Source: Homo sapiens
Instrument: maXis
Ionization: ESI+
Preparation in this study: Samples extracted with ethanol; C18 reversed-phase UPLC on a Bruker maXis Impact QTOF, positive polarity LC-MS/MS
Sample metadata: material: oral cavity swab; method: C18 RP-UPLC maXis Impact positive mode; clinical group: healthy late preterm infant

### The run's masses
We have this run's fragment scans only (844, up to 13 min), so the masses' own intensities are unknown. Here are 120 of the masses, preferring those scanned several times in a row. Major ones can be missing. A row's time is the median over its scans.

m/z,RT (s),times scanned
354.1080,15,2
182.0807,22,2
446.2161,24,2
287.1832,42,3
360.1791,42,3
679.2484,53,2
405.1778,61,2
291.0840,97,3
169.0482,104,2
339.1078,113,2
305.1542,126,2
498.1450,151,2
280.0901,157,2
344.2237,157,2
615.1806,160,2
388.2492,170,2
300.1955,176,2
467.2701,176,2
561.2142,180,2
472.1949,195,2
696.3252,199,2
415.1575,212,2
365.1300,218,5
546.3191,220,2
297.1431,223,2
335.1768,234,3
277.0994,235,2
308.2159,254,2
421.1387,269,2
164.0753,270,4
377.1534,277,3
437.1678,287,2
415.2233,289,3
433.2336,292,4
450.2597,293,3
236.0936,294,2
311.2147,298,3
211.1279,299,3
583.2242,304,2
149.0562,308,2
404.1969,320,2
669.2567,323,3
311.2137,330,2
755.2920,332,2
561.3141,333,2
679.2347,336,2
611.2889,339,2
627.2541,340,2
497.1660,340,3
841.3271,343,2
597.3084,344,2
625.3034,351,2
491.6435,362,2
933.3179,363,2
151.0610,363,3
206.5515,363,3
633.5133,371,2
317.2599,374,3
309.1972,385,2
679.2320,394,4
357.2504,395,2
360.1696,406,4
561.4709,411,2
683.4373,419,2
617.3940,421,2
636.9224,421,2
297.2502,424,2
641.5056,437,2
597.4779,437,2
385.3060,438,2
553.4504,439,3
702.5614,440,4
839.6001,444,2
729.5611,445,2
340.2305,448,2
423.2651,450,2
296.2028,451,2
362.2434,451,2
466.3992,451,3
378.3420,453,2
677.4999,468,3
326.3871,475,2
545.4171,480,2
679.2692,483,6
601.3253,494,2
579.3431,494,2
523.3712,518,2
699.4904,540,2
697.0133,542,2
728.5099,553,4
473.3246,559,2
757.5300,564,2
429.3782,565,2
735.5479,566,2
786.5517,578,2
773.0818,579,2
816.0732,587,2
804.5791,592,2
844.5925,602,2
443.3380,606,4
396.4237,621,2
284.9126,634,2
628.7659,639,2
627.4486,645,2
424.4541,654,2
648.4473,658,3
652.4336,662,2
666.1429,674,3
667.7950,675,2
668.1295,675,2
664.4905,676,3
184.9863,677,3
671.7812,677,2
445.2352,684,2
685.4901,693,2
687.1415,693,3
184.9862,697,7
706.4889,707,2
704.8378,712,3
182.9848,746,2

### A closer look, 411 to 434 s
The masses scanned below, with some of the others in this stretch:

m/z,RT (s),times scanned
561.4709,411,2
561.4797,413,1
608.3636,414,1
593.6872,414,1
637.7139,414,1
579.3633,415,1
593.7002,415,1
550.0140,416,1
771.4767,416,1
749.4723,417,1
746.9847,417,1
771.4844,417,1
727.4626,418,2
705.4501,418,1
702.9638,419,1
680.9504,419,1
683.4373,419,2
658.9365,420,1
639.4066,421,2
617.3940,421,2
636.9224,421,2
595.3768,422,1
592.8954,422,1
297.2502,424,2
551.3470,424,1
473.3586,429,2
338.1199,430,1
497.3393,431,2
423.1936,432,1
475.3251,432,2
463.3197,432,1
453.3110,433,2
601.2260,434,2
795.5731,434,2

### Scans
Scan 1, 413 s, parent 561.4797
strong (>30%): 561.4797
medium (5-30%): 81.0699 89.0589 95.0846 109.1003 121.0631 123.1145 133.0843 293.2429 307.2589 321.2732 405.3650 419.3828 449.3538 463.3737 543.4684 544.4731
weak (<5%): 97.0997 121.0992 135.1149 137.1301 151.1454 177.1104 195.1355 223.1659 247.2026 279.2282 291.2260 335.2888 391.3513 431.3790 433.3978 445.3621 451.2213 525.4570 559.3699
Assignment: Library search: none. No formula scored well. Losses from the precursor: H2O to 543.4684, 2 H2O to 525.4570. Fragments with one fitting formula: 97.0997 C7H13+, 89.0589 C4H9O2+.

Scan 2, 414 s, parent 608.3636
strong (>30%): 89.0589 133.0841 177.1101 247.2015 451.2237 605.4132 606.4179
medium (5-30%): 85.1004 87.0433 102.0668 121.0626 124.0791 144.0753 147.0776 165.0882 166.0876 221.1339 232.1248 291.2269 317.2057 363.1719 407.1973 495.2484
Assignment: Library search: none. No formula scored well. Fragments with one fitting formula: 144.0753 C5H10N3O2+, 89.0589 C4H9O2+, 87.0433 C4H7O2+, 85.1004 C6H13+.

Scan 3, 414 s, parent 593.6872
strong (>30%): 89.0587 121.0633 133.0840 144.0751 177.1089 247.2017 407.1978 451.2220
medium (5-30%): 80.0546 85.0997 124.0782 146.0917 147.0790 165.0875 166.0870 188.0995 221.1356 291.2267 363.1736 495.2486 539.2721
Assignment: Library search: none. No formula scored well. Fragments with one fitting formula: 89.0587 C4H9O2+, 85.0997 C6H13+.

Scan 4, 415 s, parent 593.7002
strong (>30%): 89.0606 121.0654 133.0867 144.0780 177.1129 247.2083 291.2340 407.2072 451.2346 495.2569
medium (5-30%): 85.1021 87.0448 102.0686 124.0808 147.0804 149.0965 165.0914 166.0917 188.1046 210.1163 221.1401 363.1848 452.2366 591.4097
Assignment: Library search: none. No formula scored well. Fragments with one fitting formula: 89.0606 C4H9O2+, 87.0448 C4H7O2+, 85.1021 C6H13+.

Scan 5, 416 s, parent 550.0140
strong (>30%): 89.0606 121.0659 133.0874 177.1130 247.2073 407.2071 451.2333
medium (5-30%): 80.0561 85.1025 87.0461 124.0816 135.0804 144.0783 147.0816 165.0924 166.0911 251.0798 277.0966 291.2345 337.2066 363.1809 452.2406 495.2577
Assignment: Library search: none. No formula scored well. Fragments with one fitting formula: 89.0606 C4H9O2+, 87.0461 C4H7O2+, 85.1025 C6H13+.

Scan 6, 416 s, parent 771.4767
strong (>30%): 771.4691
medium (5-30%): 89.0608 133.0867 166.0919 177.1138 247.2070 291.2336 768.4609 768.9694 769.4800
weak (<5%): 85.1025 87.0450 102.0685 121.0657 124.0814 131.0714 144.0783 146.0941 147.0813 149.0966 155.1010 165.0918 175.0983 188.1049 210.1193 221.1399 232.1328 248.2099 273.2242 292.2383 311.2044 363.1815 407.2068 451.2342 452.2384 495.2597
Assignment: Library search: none. No formula scored well. Fragments with one fitting formula: 89.0608 C4H9O2+, 87.0450 C4H7O2+, 85.1025 C6H13+.

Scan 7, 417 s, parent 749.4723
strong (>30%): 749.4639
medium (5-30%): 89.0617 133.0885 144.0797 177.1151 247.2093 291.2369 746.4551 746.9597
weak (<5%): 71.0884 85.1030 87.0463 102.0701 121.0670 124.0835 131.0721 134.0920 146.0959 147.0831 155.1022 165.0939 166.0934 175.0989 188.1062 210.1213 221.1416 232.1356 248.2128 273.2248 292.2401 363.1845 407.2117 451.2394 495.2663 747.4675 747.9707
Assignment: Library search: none. No formula scored well. Fragments with one fitting formula: 89.0617 C4H9O2+, 85.1030 C6H13+.

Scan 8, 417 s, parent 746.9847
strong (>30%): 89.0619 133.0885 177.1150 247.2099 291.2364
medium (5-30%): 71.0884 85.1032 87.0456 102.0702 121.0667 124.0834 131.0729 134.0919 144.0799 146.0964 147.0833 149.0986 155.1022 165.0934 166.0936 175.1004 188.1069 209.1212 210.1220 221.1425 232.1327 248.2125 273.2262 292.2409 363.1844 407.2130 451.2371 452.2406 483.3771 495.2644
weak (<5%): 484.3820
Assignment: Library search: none. No formula scored well. Fragments with one fitting formula: 87.0456 C4H7O2+, 85.1032 C6H13+.

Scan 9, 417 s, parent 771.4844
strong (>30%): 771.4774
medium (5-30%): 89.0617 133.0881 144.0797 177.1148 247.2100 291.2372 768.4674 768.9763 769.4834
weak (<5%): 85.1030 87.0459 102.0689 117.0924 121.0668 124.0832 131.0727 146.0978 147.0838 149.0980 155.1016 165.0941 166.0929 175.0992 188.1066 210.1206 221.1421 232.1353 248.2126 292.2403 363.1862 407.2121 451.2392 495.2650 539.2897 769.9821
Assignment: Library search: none. No formula scored well. Fragments with one fitting formula: 89.0617 C4H9O2+, 87.0459 C4H7O2+, 85.1030 C6H13+.

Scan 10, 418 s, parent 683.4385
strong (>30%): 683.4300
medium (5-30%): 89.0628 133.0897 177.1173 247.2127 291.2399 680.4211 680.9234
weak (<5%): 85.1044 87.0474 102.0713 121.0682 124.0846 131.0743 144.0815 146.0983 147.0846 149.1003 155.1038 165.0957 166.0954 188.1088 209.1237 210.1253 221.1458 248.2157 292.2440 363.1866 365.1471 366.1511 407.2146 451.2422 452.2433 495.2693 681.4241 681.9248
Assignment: Ion formula probably C35H64NaO11+. A better scan would help confirm this.

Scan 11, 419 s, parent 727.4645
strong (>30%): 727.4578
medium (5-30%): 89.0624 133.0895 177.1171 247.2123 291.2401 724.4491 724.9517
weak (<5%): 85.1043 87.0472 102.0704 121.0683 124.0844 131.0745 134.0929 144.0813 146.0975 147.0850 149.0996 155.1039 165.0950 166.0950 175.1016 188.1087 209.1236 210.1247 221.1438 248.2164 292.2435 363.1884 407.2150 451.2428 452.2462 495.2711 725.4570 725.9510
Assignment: Ion formula probably C37H68NaO12+. Another ion of the same compound would help confirm this.

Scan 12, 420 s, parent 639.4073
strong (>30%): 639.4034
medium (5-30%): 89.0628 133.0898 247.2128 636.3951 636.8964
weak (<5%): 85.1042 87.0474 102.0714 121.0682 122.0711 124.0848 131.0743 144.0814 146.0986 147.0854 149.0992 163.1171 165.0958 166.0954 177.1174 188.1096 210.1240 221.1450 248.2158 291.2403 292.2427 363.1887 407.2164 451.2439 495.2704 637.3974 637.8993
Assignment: Ion formula probably C33H60NaO10+. A better scan would help confirm this.

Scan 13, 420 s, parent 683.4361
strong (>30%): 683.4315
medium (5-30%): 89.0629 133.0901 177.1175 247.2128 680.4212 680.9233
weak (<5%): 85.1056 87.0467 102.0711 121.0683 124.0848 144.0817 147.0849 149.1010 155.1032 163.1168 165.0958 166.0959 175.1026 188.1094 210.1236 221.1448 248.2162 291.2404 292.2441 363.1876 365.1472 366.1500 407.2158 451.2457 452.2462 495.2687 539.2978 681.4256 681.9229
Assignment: Ion formula probably C35H64NaO11+. A better scan would help confirm this.

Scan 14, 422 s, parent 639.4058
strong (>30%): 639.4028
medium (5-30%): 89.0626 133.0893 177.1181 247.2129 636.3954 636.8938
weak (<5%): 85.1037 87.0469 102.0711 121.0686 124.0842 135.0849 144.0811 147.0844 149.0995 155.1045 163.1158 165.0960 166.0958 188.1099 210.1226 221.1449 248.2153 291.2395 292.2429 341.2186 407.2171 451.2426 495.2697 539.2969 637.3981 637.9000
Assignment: Ion formula probably C33H60NaO10+. A better scan would help confirm this.

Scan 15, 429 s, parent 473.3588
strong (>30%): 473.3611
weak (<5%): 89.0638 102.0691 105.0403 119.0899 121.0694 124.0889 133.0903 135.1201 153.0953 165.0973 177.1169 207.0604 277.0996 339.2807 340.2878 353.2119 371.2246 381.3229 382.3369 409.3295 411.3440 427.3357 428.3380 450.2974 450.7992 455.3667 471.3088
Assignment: Ion formula probably C30H49O4+. A better scan would help confirm this.

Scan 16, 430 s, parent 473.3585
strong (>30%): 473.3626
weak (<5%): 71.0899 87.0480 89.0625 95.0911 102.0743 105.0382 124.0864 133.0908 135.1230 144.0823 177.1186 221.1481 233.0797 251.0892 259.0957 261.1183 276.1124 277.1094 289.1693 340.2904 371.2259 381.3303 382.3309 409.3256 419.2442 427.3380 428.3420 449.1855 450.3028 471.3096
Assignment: Ion formula probably C30H49O4+. A better scan would help confirm this.

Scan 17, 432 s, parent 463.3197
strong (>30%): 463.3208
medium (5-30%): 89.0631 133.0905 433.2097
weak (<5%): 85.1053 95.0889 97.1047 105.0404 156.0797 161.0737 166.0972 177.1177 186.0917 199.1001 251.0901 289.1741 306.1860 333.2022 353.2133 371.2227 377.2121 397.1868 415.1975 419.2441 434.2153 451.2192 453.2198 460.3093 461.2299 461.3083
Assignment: Ion formula probably C24H44N2NaO5+. Another ion of the same compound would help confirm this.

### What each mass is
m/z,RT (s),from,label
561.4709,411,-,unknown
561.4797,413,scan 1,unknown
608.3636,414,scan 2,unknown
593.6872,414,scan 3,unknown
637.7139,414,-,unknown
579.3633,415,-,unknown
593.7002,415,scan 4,unknown
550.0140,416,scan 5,unknown
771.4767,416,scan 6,unknown
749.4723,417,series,"probably an ethoxylated polymer, in a series 44.026 Da apart in neutral mass"
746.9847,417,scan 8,unknown
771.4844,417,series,"probably an ethoxylated polymer, in a series 44.026 Da apart in neutral mass"
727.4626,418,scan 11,"tentatively C37H68NaO12+, in a PEG-type series, so probably a contaminant"
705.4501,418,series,"probably an ethoxylated polymer, in a series 44.026 Da apart in neutral mass"
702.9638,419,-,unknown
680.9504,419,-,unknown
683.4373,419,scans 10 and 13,"tentatively C35H64NaO11+, in a PEG-type series, so probably a contaminant"
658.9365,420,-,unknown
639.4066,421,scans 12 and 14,"tentatively C33H60NaO10+, in a PEG-type series, so probably a contaminant"
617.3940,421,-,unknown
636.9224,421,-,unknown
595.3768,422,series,"probably an ethoxylated polymer, in a series 44.026 Da apart in neutral mass"
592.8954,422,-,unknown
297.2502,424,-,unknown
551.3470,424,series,"probably an ethoxylated polymer, in a series 44.026 Da apart in neutral mass"
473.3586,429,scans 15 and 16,tentatively C30H49O4+
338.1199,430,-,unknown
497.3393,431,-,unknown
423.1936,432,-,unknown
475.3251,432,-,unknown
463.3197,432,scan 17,tentatively C24H44N2NaO5+
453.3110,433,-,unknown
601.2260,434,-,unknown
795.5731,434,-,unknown